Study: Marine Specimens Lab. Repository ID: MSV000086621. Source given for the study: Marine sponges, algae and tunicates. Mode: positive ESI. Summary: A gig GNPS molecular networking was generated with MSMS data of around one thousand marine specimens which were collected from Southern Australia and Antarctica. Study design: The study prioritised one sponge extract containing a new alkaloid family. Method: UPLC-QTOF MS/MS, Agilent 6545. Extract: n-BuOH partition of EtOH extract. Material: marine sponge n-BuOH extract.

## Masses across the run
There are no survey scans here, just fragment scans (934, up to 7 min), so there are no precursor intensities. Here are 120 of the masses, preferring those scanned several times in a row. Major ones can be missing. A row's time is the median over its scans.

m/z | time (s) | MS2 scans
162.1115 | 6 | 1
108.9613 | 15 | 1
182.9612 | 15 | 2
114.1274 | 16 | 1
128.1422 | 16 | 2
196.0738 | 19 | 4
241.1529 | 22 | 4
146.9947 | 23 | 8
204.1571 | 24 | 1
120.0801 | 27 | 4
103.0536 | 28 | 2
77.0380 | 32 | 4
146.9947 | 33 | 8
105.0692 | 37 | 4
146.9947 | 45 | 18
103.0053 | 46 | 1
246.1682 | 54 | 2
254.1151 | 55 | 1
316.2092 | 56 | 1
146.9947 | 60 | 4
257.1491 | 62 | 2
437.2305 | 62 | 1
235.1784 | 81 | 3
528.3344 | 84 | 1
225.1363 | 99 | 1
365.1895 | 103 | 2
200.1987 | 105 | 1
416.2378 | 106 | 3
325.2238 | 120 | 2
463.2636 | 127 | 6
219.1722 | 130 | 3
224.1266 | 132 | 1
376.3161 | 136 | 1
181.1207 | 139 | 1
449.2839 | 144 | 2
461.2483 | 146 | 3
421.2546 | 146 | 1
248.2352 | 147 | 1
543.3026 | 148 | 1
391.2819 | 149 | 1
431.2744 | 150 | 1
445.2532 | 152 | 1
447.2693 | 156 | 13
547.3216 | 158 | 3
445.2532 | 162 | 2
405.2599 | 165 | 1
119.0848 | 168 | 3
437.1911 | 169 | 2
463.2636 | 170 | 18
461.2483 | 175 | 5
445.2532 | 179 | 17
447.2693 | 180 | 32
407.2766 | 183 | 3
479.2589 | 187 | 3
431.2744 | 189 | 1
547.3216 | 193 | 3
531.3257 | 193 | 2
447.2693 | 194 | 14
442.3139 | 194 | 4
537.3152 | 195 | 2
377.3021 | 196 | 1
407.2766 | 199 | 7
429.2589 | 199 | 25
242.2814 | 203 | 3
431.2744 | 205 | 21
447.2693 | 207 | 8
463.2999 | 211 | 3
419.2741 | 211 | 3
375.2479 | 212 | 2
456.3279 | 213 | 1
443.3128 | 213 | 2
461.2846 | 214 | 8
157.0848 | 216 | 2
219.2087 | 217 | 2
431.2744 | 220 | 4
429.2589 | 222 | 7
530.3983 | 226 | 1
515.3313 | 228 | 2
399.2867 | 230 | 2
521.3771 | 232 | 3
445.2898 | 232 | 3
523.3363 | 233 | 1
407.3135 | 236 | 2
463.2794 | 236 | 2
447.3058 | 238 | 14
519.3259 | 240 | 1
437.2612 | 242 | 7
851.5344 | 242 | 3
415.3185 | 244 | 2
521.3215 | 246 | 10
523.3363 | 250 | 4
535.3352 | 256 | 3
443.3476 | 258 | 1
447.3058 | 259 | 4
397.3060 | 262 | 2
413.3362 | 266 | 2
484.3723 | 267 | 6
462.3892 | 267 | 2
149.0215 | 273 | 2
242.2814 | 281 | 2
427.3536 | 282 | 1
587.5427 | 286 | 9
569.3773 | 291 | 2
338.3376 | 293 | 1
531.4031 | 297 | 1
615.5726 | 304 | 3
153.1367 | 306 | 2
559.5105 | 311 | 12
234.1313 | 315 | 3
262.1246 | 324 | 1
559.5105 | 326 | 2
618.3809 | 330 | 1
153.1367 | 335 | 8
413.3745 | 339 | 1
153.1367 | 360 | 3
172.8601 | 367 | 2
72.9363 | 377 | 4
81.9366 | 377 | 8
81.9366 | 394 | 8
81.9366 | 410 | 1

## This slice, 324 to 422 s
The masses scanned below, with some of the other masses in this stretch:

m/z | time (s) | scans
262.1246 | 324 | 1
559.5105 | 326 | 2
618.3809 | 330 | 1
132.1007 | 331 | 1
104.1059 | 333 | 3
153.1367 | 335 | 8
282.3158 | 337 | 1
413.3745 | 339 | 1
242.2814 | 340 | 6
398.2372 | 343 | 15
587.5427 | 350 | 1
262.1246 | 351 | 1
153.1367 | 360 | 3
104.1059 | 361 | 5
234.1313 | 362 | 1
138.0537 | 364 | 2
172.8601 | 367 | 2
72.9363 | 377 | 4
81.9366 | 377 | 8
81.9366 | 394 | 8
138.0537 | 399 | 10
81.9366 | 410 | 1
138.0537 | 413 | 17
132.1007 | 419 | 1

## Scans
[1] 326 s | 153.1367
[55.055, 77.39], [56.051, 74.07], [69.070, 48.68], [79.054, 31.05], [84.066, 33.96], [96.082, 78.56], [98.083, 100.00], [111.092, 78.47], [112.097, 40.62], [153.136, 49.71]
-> Tentative: 1,8-Diazabicyclo[5.4.0]undec-7-ene (C9H16N2, [M+H]+), C1CCC2=NCCCN2CC1, or a close isomer. Compound class: Organoheterocyclic compounds > Azepanes.
Peak formulas, by exact mass:
- 111.092: C6H11N2+ (C3H6 lost)
- 96.082: C6H10N+ (C3H7N lost)
- 79.054: C6H7+ (C3H10N2 lost)
- 69.070: C5H9+ (C4H8N2 lost)
- 56.051: C3H6N+ (C6H11N lost)
- 55.055: C4H7+ (C5H10N2 lost)

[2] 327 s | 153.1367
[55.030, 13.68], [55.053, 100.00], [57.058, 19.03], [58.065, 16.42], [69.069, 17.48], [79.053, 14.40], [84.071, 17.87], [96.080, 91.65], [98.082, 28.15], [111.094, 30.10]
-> Best ion formula, uncertain: C9H17N2+. A better scan would help confirm this.
Peak formulas, by exact mass:
- 96.080: C6H10N+ (C3H7N lost)
- 79.053: C6H7+ (C3H10N2 lost)
- 69.069: C5H9+ (C4H8N2 lost)
- 58.065: C3H8N+ (C6H9N lost)
- 55.053: C4H7+ (C5H10N2 lost)
- 55.030: C2H3N2+ (C7H14 lost)

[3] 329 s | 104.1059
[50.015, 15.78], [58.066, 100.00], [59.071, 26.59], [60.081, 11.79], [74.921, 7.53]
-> Best ion formula, uncertain: C5H14NO+.
Peak formulas, by exact mass:
- 60.081: C3H10N+ (C2H4O lost)
- 58.066: C3H8N+ (C2H6O lost)

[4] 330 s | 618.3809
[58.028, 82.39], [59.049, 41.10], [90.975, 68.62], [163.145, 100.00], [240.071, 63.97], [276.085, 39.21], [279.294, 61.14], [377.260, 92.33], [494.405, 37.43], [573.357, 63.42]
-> Precursor loses CH3NO to 573.357. Fragments with one fitting formula: 59.049 C3H7O+, 58.028 C2H4NO+.

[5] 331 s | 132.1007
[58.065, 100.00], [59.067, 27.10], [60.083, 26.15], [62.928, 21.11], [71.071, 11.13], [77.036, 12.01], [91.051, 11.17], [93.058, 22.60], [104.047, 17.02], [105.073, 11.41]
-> Composition C6H14NO2+; not identified further. A better scan would help confirm this.

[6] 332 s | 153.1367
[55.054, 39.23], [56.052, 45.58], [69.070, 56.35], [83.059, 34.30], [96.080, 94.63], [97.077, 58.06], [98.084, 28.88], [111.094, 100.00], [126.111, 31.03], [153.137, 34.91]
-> Composition C9H17N2+; not identified further. A better scan would help confirm this.
Peak formulas, by exact mass:
- 153.137: precursor
- 97.077: C5H9N2+ (C4H8 lost)
- 96.080: C6H10N+ (C3H7N lost)
- 83.059: C4H7N2+ (C5H10 lost)
- 69.070: C5H9+ (C4H8N2 lost)
- 55.054: C4H7+ (C5H10N2 lost)

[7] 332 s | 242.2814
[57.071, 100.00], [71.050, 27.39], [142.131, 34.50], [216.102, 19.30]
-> Best ion formula, uncertain: C16H36N+.
Peak formulas, by exact mass:
- 57.071: C4H9+

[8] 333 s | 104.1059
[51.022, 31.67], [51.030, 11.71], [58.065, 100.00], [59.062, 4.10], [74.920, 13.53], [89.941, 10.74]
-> Best ion formula, uncertain: C5H14NO+.
Peak formulas, by exact mass:
- 58.065: C3H8N+ (C2H6O lost)

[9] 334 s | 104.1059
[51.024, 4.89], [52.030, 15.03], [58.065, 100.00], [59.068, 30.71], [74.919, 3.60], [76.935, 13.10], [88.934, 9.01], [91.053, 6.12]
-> Composition C5H14NO+; not identified further. Likely class: Organonitrogen compounds.
Peak formulas, by exact mass:
- 58.065: C3H8N+ (C2H6O lost)

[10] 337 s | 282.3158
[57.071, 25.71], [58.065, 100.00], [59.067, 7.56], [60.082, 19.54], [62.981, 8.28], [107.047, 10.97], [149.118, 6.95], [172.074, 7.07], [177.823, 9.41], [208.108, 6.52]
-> Composition C19H40N+; not identified further.
Peak formulas, by exact mass:
- 60.082: C3H10N+
- 58.065: C3H8N+
- 57.071: C4H9+

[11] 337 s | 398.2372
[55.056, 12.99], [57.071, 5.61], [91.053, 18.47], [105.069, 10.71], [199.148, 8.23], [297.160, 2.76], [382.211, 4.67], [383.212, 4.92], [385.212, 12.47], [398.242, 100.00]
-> Fragments with one fitting formula: 57.071 C4H9+, 55.056 C4H7+.

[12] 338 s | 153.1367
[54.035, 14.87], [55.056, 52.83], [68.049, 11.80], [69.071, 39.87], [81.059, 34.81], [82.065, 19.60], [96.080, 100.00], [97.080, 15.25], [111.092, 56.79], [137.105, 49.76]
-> Best ion formula, uncertain: C9H17N2+. A better scan would help confirm this.
Peak formulas, by exact mass:
- 111.092: C6H11N2+ (C3H6 lost)
- 96.080: C6H10N+ (C3H7N lost)
- 82.065: C5H8N+ (C4H9N lost)
- 69.071: C5H9+ (C4H8N2 lost)
- 68.049: C4H6N+ (C5H11N lost)
- 54.035: C3H4N+ (C6H13N lost)

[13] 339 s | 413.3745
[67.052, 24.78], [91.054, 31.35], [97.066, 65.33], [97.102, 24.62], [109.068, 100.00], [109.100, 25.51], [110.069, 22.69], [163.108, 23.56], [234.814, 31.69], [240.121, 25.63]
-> Fragments with one fitting formula: 97.102 C7H13+.

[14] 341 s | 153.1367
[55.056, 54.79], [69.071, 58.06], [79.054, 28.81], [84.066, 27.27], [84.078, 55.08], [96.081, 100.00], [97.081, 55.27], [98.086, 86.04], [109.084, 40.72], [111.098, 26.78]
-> Best ion formula, uncertain: C9H17N2+. A better scan would help confirm this. Much of the strong signal is not assigned to this ion.

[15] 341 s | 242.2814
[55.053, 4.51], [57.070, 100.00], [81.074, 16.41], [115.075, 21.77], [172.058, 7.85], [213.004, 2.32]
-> Best ion formula, uncertain: C16H36N+.
Peak formulas, by exact mass:
- 57.070: C4H9+
- 55.053: C4H7+

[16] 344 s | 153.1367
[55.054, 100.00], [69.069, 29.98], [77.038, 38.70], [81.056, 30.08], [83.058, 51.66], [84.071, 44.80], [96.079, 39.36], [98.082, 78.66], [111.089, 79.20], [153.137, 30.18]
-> Composition C9H17N2+; not identified further. Likely class: Azepanes. A better scan would help confirm this.
Peak formulas, by exact mass:
- 96.079: C6H10N+ (C3H7N lost)
- 77.038: C6H5+
- 69.069: C5H9+ (C4H8N2 lost)
- 55.054: C4H7+ (C5H10N2 lost)

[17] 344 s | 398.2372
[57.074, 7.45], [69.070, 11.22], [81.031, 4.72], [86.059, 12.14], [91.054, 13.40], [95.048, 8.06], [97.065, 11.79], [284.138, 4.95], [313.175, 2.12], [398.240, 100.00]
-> Fragments with one fitting formula: 86.059 C4H8NO+, 69.070 C5H9+.

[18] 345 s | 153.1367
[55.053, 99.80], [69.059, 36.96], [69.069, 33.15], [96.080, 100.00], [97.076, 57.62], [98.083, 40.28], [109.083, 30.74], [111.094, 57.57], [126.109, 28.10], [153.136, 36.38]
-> Best ion formula, uncertain: C9H17N2+. A better scan would help confirm this.
Peak formulas, by exact mass:
- 97.076: C5H9N2+ (C4H8 lost)
- 96.080: C6H10N+ (C3H7N lost)
- 69.069: C5H9+ (C4H8N2 lost)
- 55.053: C4H7+ (C5H10N2 lost)

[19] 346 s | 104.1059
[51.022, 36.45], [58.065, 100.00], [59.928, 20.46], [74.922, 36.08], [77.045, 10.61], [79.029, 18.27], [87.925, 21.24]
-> Composition C5H14NO+; not identified further. A better scan would help confirm this.

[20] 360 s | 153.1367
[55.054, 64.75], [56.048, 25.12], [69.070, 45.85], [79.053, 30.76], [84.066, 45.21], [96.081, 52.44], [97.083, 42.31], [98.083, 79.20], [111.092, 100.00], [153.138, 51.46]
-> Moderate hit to 1,8-Diazabicyclo[5.4.0]undec-7-ene, C1CCC2=NCCCN2CC1; C9H16N2 as [M+H]+. The formula is firmer than the structure. Compound class: Organoheterocyclic compounds > Azepanes.
Peak formulas, by exact mass:
- 153.138: precursor
- 111.092: C6H11N2+ (C3H6 lost)
- 96.081: C6H10N+ (C3H7N lost)
- 79.053: C6H7+ (C3H10N2 lost)
- 69.070: C5H9+ (C4H8N2 lost)
- 55.054: C4H7+ (C5H10N2 lost)

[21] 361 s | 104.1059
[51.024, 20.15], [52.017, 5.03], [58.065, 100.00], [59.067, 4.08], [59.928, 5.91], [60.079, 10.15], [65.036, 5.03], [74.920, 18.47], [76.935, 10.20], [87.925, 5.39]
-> Composition C5H14NO+; not identified further. Likely class: Organonitrogen compounds. May be an in-source fragment.
Peak formulas, by exact mass:
- 60.079: C3H10N+ (C2H4O lost)
- 58.065: C3H8N+ (C2H6O lost)

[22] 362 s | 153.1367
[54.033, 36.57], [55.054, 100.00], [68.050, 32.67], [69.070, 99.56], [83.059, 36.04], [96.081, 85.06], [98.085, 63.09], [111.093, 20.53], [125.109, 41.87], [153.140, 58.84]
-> Tentative: 1,8-Diazabicyclo[5.4.0]undec-7-ene (C9H16N2, [M+H]+), C1CCC2=NCCCN2CC1, or a close isomer.
Peak formulas, by exact mass:
- 153.140: precursor
- 125.109: C7H13N2+ (C2H4 lost)
- 96.081: C6H10N+ (C3H7N lost)
- 83.059: C4H7N2+ (C5H10 lost)
- 69.070: C5H9+ (C4H8N2 lost)
- 68.050: C4H6N+ (C5H11N lost)
- 55.054: C4H7+ (C5H10N2 lost)
- 54.033: C3H4N+ (C6H13N lost)

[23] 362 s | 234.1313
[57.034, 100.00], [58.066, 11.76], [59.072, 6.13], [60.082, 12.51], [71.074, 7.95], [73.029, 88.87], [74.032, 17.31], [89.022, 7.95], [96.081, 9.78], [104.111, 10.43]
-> Composition C10H20NO5+; not identified further.
Peak formulas, by exact mass:
- 96.081: C6H10N+
- 89.022: C3H5O3+
- 73.029: C3H5O2+
- 60.082: C3H10N+
- 58.066: C3H8N+
- 57.034: C3H5O+
Possible structures (probability):
- 0.09 C[N+](C)(C)CCOC(=O)C(O)CCC(=O)O as [M]+ (in silico)
- 0.06 Hydroxypropionylcarnitine, C[N+](C)(C)CC(CC(=O)[O-])OC(=O)CCO as [M+H]+
- 0.85 something else

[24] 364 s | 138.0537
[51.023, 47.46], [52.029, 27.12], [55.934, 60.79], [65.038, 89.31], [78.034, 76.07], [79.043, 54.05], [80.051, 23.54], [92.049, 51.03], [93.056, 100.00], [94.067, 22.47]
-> Composition C7H8NO2+; not identified further. Likely class: Pyridines and derivatives.
Peak formulas, by exact mass:
- 92.049: C6H6N+ (CH2O2 lost)
- 78.034: C5H4N+ (C2H4O2 lost)
- 65.038: C5H5+ (C2H3NO2 lost)
- 51.023: C4H3+ (C3H5NO2 lost)

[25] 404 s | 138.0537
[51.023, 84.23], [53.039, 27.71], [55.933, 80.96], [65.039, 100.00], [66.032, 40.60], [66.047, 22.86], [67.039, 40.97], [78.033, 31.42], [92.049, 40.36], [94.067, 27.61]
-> Composition C7H8NO2+; not identified further. Likely class: Pyridines and derivatives.
Peak formulas, by exact mass:
- 92.049: C6H6N+ (CH2O2 lost)
- 78.033: C5H4N+ (C2H4O2 lost)
- 66.032: C4H4N+ (C3H4O2 lost)
- 65.039: C5H5+ (C2H3NO2 lost)
- 53.039: C4H5+ (C3H3NO2 lost)
- 51.023: C4H3+ (C3H5NO2 lost)

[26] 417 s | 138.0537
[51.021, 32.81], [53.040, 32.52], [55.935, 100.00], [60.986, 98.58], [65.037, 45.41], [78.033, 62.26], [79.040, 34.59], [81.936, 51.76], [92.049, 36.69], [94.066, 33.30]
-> Composition C7H8NO2+; not identified further. Much of the strong signal is not assigned to this ion.

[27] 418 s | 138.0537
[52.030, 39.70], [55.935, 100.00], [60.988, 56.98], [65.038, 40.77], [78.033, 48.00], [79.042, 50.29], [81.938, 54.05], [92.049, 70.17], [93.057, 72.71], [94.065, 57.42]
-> Composition C7H8NO2+; not identified further. Likely class: Pyridines and derivatives.
Peak formulas, by exact mass:
- 94.065: C6H8N+ (CO2 lost)
- 92.049: C6H6N+ (CH2O2 lost)
- 78.033: C5H4N+ (C2H4O2 lost)
- 65.038: C5H5+ (C2H3NO2 lost)

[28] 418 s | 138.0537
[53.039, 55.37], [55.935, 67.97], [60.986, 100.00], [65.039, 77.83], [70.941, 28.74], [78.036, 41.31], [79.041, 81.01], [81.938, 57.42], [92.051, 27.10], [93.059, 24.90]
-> Composition C7H8NO2+; not identified further. Much of the strong signal is not assigned to this ion.

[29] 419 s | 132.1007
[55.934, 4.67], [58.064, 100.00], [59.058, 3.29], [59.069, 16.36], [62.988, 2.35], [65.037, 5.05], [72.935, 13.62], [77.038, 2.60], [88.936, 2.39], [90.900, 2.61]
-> Likely formula C6H13NO2 ([M+H]+, ion C6H14NO2+).
Peak formulas, by exact mass:
- 65.037: C5H5+
- 58.064: C3H8N+ (C3H6O2 lost)

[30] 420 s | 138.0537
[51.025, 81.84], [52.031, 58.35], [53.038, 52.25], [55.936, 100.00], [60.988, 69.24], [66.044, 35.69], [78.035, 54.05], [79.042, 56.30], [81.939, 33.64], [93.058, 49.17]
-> Composition C7H8NO2+; not identified further.

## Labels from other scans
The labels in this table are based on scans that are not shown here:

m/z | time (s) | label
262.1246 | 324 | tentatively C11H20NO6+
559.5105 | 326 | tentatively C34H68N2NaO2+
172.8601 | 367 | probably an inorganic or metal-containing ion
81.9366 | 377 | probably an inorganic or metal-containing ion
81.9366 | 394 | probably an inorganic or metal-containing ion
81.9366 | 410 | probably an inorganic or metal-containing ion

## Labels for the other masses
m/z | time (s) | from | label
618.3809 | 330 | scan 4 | unknown
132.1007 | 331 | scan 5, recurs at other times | probably C6H14NO2+ (perhaps background, or a peak's tail)
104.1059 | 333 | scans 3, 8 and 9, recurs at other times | tentatively C5H14NO+ (perhaps background, or a peak's tail)
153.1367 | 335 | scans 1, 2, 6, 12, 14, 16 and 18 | tentatively 1,8-Diazabicyclo[5.4.0]undec-7-ene or an isomer, C9H16N2 [M+H]+, usually a lab contaminant
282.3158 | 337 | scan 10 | C19H40N+
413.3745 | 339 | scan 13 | unknown
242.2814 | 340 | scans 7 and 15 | tentatively C16H36N+
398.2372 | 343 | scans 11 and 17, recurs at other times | unknown (perhaps background, or a peak's tail)
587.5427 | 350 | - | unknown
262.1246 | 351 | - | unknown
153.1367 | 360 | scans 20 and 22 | tentatively 1,8-Diazabicyclo[5.4.0]undec-7-ene or an isomer, C9H16N2 [M+H]+, usually a lab contaminant
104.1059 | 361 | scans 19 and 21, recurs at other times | probably C5H14NO+ (perhaps background, or a peak's tail)
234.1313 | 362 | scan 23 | C10H20NO5+
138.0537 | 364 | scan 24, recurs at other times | C7H8NO2+ (perhaps background, or a peak's tail)
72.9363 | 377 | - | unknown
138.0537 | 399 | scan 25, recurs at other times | C7H8NO2+ (perhaps background, or a peak's tail)
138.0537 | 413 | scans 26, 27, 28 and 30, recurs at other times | probably C7H8NO2+ (the spectrum may be mixed) (perhaps background, or a peak's tail)
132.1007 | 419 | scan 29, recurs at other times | probably C6H13NO2 [M+H]+ (perhaps background, or a peak's tail)